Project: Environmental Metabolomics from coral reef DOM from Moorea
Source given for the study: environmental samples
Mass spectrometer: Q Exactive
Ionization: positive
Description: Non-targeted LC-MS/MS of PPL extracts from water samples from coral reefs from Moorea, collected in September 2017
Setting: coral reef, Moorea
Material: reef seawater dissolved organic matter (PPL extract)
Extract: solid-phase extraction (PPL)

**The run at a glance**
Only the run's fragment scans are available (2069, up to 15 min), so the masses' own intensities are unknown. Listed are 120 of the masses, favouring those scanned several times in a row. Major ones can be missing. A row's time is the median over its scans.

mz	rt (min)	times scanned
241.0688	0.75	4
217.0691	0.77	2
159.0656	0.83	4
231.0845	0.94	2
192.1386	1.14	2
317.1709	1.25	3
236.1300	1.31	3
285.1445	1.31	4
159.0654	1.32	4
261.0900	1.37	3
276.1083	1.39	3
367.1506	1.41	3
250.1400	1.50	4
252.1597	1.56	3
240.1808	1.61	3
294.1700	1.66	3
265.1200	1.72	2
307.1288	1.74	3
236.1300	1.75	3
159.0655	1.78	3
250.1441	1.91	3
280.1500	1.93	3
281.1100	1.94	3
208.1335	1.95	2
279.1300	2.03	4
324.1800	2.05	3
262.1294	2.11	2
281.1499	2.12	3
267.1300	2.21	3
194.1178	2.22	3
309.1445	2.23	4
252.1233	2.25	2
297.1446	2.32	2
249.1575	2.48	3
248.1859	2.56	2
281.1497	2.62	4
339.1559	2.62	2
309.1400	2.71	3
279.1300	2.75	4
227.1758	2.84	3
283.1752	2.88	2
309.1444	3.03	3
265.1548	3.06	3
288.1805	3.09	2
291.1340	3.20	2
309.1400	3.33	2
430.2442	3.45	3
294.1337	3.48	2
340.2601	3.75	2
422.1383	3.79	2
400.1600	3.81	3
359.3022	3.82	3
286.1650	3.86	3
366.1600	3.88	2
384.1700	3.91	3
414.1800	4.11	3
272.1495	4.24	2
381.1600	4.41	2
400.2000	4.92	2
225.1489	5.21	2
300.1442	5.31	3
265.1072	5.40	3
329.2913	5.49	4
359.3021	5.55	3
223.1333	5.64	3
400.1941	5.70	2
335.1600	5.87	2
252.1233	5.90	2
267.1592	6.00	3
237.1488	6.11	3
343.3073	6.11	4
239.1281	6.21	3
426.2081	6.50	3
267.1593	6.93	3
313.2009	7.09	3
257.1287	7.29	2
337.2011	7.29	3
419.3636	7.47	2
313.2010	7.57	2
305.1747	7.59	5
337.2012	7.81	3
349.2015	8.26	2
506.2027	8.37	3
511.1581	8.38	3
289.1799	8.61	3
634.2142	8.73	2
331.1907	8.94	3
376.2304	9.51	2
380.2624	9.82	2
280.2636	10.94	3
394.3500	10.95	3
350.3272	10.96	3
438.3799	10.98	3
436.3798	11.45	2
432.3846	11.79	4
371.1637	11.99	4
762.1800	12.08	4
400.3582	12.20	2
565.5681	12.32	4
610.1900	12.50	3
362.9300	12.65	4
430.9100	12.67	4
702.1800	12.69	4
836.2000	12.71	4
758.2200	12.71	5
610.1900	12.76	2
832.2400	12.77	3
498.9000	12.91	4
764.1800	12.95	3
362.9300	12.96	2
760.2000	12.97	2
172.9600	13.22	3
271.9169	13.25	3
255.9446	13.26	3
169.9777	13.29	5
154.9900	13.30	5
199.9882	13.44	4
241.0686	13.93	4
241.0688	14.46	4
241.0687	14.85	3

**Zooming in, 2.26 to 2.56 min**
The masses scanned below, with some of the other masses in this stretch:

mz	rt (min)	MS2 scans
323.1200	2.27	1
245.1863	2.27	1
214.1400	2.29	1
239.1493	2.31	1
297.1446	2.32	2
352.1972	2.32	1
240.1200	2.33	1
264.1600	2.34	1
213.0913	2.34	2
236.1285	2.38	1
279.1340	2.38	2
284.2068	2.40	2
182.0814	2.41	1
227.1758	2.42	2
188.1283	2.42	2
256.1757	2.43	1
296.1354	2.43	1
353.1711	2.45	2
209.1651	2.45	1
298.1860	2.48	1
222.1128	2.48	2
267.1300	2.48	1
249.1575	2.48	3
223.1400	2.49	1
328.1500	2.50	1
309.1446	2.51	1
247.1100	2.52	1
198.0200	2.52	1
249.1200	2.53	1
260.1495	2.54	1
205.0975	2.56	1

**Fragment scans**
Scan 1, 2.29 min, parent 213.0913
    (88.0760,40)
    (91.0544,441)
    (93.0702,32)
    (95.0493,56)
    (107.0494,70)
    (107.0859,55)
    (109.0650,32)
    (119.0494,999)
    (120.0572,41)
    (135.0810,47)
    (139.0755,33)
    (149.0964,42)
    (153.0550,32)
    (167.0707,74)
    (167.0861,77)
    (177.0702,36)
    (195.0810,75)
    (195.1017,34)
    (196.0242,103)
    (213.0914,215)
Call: Composition C14H13O2+; not identified further.
Peak assignments: 91.0544 = C7H7+ loss of C7H6O2; 95.0493 = C6H7O+ loss of C8H6O; 107.0494 = C7H7O+ loss of C7H6O; 119.0494 = C8H7O+ loss of C6H6O; 167.0861 = C13H11+ loss of CH2O2; 195.0810 = C14H11O+ loss of H2O; 213.0914 = precursor

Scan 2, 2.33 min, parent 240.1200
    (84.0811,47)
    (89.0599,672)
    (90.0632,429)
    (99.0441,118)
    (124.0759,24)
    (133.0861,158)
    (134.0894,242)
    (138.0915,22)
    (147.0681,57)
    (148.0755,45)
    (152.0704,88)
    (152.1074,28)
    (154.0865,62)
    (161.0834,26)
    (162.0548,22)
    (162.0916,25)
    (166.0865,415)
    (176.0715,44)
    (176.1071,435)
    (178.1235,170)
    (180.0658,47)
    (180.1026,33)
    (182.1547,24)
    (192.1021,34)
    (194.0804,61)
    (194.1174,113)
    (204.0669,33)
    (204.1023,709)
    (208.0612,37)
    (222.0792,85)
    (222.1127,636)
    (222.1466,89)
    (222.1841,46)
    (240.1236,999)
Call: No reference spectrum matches. No confident formula. By mass alone: 166.0865 C9H12NO2+, 133.0861 C6H13O3+, 99.0441 C5H7O2+, 89.0599 C4H9O2+, 84.0811 C5H10N+.

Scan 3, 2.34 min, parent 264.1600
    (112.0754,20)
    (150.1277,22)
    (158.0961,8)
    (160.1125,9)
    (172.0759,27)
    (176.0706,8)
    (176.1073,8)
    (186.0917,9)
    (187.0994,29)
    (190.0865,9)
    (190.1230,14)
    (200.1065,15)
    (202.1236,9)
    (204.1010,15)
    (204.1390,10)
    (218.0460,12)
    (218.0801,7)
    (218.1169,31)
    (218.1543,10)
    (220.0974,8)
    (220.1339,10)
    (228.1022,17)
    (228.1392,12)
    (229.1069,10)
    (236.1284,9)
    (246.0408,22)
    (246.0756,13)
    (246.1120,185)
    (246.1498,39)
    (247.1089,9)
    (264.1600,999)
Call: Ion formula probably C15H22NO3+.

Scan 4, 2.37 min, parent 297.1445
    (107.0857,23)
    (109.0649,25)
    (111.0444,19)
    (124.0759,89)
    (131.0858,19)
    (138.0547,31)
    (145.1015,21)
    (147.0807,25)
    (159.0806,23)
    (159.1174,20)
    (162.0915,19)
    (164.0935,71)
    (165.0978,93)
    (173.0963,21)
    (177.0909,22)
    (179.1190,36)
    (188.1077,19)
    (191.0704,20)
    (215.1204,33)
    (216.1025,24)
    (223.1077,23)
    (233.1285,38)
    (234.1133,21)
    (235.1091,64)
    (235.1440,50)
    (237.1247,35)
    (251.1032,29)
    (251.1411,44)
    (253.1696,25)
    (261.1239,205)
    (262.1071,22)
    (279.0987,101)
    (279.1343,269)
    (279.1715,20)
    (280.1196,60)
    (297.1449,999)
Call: Composition C14H21N2O5+; not identified further.
Peak assignments: 107.0857 = C8H11+ loss of C6H10N2O5; 109.0649 = C7H9O+ loss of C7H12N2O4; 111.0444 = C6H7O2+ loss of C8H14N2O3; 124.0759 = C7H10NO+ loss of C7H11NO4; 131.0858 = C10H11+ loss of C4H10N2O5; 138.0547 = C7H8NO2+ loss of C7H13NO3; 145.1015 = C11H13+ loss of C3H8N2O5; 147.0807 = C10H11O+ loss of C4H10N2O4; 159.0806 = C11H11O+ loss of C3H10N2O4; 159.1174 = C12H15+ loss of C2H6N2O5; 162.0915 = C10H12NO+ loss of C4H9NO4; 173.0963 = C12H13O+ loss of C2H8N2O4; 177.0909 = C11H13O2+ loss of C3H8N2O3; 179.1190 = C10H15N2O+ loss of C4H6O4; 188.1077 = C12H14NO+ loss of C2H7NO4; 191.0704 = C11H11O3+ loss of C3H10N2O2; 216.1025 = C13H14NO2+; 223.1077 = C11H15N2O3+ loss of C3H6O2; 233.1285 = C13H17N2O2+ loss of CH2O2 + H2O; 234.1133 = C13H16NO3+ loss of CH5NO2; 235.1440 = C13H19N2O2+ loss of CH2O3; 251.1032 = C12H15N2O4+ loss of C2H6O; 261.1239 = C14H17N2O3+ loss of 2 H2O; 262.1071 = C14H16NO4+ loss of H2O + NH3; 279.1343 = C14H19N2O4+ loss of H2O; 297.1449 = precursor

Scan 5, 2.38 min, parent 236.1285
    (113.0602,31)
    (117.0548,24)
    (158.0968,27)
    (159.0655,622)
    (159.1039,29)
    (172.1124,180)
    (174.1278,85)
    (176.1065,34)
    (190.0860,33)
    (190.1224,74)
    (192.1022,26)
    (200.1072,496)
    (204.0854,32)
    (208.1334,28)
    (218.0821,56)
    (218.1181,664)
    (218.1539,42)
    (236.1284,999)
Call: Composition C13H18NO3+; not identified further.
Peak assignments: 113.0602 = C6H9O2+ loss of C7H9NO; 158.0968 = C11H12N+ loss of C2H6O3; 172.1124 = C12H14N+ loss of CH2O2 + H2O; 174.1278 = C12H16N+ loss of CH2O3; 176.1065 = C11H14NO+ loss of C2H4O2; 190.0860 = C11H12NO2+ loss of C2H6O; 190.1224 = C12H16NO+ loss of CH2O2; 200.1072 = C13H14NO+ loss of 2 H2O; 208.1334 = C12H18NO2+ loss of CO; 218.1181 = C13H16NO2+ loss of H2O; 236.1284 = precursor

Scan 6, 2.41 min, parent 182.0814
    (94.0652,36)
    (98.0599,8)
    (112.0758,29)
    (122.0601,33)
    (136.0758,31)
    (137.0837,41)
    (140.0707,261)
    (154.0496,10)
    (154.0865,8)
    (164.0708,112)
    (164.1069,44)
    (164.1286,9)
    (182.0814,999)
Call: Composition C9H12NO3+; not identified further.
Peak assignments: 94.0652 = C6H8N+ loss of C3H4O3; 112.0758 = C6H10NO+ loss of C3H2O2; 122.0601 = C7H8NO+ loss of C2H4O2; 136.0758 = C8H10NO+ loss of CH2O2; 137.0837 = C8H11NO+•; 140.0707 = C7H10NO2+ loss of C2H2O; 164.0708 = C9H10NO2+ loss of H2O; 182.0814 = precursor

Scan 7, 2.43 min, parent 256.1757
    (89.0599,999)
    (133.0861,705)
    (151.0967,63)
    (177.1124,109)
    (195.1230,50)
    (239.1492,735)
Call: Best structure, with high confidence: pentaethylene glycol, OCCOCCOCCOCCOCCO (C10H22O6, [M+NH4]+). Class: Organooxygen compounds.
Peak assignments: 89.0599 = C4H9O2+ (*CCOCCO); 133.0861 = C6H13O3+ (*CCOCCOCCO); 151.0967 = C6H15O4+ (*OCCOCCOCCO); 177.1124 = C8H17O4+ (*CCOCCOCCOCCO); 195.1230 = C8H19O5+ (*OCCOCCOCCOCCO); 239.1492 = C10H23O6+ loss of NH3
Structure candidates for C10H22O6 [M+NH4]+, most likely first: 0.91 pentaethylene glycol, OCCOCCOCCOCCOCCO; 0.09 something else

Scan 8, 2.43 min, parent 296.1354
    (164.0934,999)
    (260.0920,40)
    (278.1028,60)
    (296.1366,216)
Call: Ion C12H18N5O4+, likely [M+H]+ of C12H17N5O4; structure open. Class: Purine nucleosides.
Peak assignments: 164.0934 = C7H10N5+ loss of C5H8O4; 296.1366 = precursor
Structure candidates for C12H17N5O4 [M+H]+, most likely first: 0.11 N6,N6-Dimethyladenosine, CN(C)c1ncnc2c1ncn2C1OC(CO)C(O)C1O; 0.07 n6-ethyladenosine, CCNc1ncnc2c1ncn2C1OC(CO)C(O)C1O; 0.82 something else

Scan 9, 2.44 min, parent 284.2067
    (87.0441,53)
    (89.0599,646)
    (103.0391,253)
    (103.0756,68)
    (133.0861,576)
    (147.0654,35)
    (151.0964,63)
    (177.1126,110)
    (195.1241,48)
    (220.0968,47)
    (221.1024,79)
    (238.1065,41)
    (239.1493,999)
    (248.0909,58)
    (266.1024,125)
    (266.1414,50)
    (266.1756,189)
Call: Ion C12H30NO6+, likely [M+NH4]+ of C12H26O6; structure open.
Peak assignments: 87.0441 = C4H7O2+; 89.0599 = C4H9O2+; 103.0391 = C4H7O3+; 103.0756 = C5H11O2+; 133.0861 = C6H13O3+; 151.0964 = C6H15O4+ loss of C6H15NO2; 239.1493 = C10H23O6+ loss of C2H7N

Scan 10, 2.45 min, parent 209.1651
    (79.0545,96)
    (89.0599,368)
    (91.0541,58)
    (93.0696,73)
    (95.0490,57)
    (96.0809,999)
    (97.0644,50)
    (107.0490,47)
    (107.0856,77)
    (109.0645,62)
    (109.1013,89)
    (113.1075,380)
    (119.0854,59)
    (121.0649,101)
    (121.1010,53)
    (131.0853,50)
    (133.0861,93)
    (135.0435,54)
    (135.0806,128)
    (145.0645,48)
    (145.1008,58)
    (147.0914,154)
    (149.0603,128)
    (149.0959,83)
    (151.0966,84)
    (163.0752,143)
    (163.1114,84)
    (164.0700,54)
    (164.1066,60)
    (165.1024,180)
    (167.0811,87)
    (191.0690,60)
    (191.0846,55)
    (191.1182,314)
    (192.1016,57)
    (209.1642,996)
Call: Ion formula probably C12H21N2O+. This scan alone may not settle the call.
Peak assignments: 79.0545 = C6H7+ loss of C6H14N2O; 91.0541 = C7H7+ loss of C5H14N2O; 93.0696 = C7H9+ loss of C5H12N2O; 95.0490 = C6H7O+ loss of C6H14N2; 96.0809 = C6H10N+ loss of C6H11NO; 97.0644 = C6H9O+ loss of C6H12N2; 107.0490 = C7H7O+ loss of C5H14N2; 107.0856 = C8H11+ loss of C4H10N2O; 109.0645 = C7H9O+ loss of C5H12N2; 109.1013 = C8H13+ loss of C4H8N2O; 113.1075 = C6H13N2+ loss of C6H8O; 119.0854 = C9H11+ loss of C3H10N2O; 121.0649 = C8H9O+ loss of C4H12N2; 121.1010 = C9H13+ loss of C3H8N2O; 131.0853 = C10H11+; 135.0806 = C9H11O+ loss of C3H10N2; 145.1008 = C11H13+; 147.0914 = C9H11N2+; 149.0959 = C10H13O+ loss of C2H8N2; 163.1114 = C11H15O+ loss of CH6N2; 164.1066 = C10H14NO+ loss of C2H7N; 165.1024 = C9H13N2O+ loss of C3H8; 209.1642 = precursor

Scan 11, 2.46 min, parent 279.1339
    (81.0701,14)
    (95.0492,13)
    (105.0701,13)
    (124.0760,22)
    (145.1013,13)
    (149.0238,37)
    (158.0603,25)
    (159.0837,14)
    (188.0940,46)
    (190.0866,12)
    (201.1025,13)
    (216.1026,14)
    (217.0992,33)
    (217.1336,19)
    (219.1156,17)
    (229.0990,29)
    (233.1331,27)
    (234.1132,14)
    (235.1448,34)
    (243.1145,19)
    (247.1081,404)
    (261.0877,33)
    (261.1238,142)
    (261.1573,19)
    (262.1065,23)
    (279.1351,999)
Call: Composition C14H19N2O4+; not identified further.
Peak assignments: 124.0760 = C7H10NO+ loss of C7H9NO3; 149.0238 = C8H5O3+ loss of C6H14N2O; 158.0603 = C10H8NO+ loss of C4H11NO3; 188.0940 = C11H12N2O+•; 217.1336 = C13H17N2O+ loss of CH2O3; 235.1448 = C13H19N2O2+ loss of CO2; 247.1081 = C13H15N2O3+ loss of CH4O; 261.1238 = C14H17N2O3+ loss of H2O; 279.1351 = precursor

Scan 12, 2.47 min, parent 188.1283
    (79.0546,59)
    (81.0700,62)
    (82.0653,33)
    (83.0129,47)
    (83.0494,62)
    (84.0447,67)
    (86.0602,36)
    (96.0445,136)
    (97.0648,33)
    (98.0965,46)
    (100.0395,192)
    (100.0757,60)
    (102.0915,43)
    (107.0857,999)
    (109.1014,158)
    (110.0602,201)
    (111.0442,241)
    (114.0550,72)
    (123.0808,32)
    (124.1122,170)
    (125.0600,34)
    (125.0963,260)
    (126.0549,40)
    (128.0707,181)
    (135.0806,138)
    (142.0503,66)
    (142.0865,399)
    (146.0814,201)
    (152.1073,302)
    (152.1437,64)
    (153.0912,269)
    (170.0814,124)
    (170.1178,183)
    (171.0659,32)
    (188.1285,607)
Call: Composition C9H18NO3+; not identified further.
Peak assignments: 79.0546 = C6H7+; 81.0700 = C6H9+ loss of C3H9NO3; 83.0129 = C4H3O2+; 83.0494 = C5H7O+ loss of C4H11NO2; 84.0447 = C4H6NO+ loss of C5H12O2; 96.0445 = C5H6NO+; 98.0965 = C6H12N+ loss of C3H6O3; 100.0395 = C4H6NO2+ loss of C5H12O; 100.0757 = C5H10NO+ loss of C4H8O2; 102.0915 = C5H12NO+ loss of C4H6O2; 107.0857 = C8H11+; 109.1014 = C8H13+ loss of CH5NO3; 110.0602 = C6H8NO+; 111.0442 = C6H7O2+; 114.0550 = C5H8NO2+ loss of C4H10O; 124.1122 = C8H14N+ loss of CH2O2 + H2O; 125.0963 = C8H13O+ loss of CH5NO2; 126.0549 = C6H8NO2+; 128.0707 = C6H10NO2+ loss of C3H8O; 135.0806 = C9H11O+ loss of 2 H2O + NH3; 142.0865 = C7H12NO2+ loss of C2H6O; 146.0814 = C6H12NO3+ loss of C3H6; 152.1073 = C9H14NO+ loss of 2 H2O; 153.0912 = C9H13O2+ loss of H2O + NH3; 170.1178 = C9H16NO2+ loss of H2O; 188.1285 = precursor

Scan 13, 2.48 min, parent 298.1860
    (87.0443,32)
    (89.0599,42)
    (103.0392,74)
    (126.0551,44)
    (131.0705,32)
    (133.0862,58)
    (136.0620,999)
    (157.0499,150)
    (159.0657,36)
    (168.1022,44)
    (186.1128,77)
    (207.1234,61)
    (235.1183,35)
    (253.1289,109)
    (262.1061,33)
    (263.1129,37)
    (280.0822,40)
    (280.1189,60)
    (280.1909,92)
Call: Composition C12H28NO7+; not identified further. This scan alone may not settle the call. Some main peaks are unassigned, so the spectrum may be mixed.

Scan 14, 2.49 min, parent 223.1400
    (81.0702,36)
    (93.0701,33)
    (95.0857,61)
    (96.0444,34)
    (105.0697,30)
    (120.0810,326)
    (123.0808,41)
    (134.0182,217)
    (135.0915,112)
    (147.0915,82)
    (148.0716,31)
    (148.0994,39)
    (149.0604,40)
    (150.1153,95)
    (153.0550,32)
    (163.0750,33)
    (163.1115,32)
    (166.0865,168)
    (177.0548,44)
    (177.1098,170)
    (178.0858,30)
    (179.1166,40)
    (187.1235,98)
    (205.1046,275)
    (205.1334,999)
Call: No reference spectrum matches. No confident formula. By mass alone: 95.0857 C7H11+.

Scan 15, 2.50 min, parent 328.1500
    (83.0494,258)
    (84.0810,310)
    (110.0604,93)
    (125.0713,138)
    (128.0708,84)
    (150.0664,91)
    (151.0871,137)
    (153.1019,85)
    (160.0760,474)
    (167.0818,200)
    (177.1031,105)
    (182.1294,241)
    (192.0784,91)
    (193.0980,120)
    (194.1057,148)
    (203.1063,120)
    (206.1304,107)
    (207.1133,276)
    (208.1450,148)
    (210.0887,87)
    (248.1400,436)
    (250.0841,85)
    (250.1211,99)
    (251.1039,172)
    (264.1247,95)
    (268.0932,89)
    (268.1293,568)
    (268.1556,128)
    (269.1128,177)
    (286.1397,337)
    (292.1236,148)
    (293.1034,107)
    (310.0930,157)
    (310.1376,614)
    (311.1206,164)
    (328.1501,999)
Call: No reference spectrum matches. No confident formula. Mass differences fit C2H2O to 286.1397, C2H4O2 to 268.1293, C8H13NO5 to 125.0713. By mass alone: 167.0818 C8H11N2O2+, 151.0871 C8H11N2O+, 128.0708 C6H10NO2+, 125.0713 C6H9N2O+, 110.0604 C6H8NO+, 84.0810 C5H10N+, 83.0494 C5H7O+.

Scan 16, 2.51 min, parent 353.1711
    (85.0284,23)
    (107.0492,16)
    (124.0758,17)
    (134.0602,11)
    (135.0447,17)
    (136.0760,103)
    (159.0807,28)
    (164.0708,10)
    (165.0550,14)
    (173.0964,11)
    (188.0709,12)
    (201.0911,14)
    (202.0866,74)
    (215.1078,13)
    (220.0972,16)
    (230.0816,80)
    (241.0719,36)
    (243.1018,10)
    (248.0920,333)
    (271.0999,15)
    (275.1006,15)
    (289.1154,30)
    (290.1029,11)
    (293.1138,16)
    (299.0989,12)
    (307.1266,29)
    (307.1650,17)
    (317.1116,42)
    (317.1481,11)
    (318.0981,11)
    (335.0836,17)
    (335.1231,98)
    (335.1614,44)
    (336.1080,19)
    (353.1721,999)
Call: Ion formula probably C17H25N2O6+. The call may need more than this one scan.
Peak assignments: 85.0284 = C4H5O2+; 107.0492 = C7H7O+; 124.0758 = C7H10NO+; 135.0447 = C8H7O2+; 136.0760 = C8H10NO+; 159.0807 = C11H11O+ loss of C6H14N2O5; 165.0550 = C9H9O3+ loss of C8H16N2O3; 201.0911 = C13H13O2+ loss of C4H12N2O4; 202.0866 = C12H12NO2+ loss of C5H13NO4; 220.0972 = C12H14NO3+ loss of C5H11NO3; 241.0719 = C11H13O6+ loss of C6H12N2; 248.0920 = C13H14NO4+ loss of C4H11NO2; 293.1138 = C14H17N2O5+ loss of C3H8O; 307.1650 = C16H23N2O4+ loss of CH2O2; 335.1614 = C17H23N2O5+ loss of H2O; 353.1721 = precursor

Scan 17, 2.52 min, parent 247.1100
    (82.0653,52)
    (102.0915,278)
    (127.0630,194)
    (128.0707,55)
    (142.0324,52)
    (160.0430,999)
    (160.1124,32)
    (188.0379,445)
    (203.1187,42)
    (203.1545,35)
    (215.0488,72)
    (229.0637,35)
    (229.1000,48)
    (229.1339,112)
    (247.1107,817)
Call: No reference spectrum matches. No confident formula. By mass alone: 128.0707 C6H10NO2+, 102.0915 C5H12NO+, 82.0653 C5H8N+.

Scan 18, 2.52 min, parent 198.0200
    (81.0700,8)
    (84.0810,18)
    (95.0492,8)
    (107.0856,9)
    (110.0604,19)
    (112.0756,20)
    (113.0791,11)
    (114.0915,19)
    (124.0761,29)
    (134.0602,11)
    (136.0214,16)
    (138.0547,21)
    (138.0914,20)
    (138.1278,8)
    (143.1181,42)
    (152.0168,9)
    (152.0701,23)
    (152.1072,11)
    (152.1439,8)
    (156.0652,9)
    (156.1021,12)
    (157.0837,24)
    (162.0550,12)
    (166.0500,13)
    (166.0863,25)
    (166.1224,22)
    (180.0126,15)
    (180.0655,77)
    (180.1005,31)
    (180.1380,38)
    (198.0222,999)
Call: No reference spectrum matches. No confident formula. By mass alone: 95.0492 C6H7O+.

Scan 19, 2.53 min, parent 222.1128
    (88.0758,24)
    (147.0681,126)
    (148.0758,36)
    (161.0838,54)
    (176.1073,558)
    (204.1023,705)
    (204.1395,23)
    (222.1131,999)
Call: Composition C12H16NO3+; not identified further.
Peak assignments: 147.0681 = C9H9NO+•; 148.0758 = C9H10NO+ loss of C3H6O2; 176.1073 = C11H14NO+ loss of CH2O2; 204.1023 = C12H14NO2+ loss of H2O; 222.1131 = precursor

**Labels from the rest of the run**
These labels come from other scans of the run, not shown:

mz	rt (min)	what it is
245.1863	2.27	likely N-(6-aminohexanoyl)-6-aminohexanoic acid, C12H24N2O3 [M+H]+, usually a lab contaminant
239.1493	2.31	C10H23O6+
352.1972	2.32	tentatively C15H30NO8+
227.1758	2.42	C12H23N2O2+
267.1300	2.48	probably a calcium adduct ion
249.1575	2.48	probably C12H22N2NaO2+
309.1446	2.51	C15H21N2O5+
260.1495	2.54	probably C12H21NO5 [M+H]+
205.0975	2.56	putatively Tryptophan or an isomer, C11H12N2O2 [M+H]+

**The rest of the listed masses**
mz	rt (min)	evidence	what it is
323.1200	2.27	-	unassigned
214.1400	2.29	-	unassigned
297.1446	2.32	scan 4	C14H21N2O5+
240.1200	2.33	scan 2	unassigned
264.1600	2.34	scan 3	tentatively C15H22NO3+
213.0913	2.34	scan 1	C14H13O2+
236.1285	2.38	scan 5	C13H18NO3+
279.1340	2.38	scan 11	C14H19N2O4+
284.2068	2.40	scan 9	probably C12H26O6 [M+NH4]+, in a PEG-type series, so probably a contaminant
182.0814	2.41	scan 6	C9H12NO3+
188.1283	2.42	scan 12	C9H18NO3+
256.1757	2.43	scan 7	pentaethylene glycol, C10H22O6 [M+NH4]+, usually a lab contaminant
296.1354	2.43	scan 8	probably C12H17N5O4 [M+H]+
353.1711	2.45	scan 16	tentatively C17H25N2O6+
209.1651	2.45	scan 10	tentatively C12H21N2O+
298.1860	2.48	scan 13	probably C12H28NO7+ (the spectrum may be mixed)
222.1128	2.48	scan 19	C12H16NO3+
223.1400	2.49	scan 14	unassigned
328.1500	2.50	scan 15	unassigned
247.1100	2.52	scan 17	unassigned
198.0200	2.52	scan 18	unassigned
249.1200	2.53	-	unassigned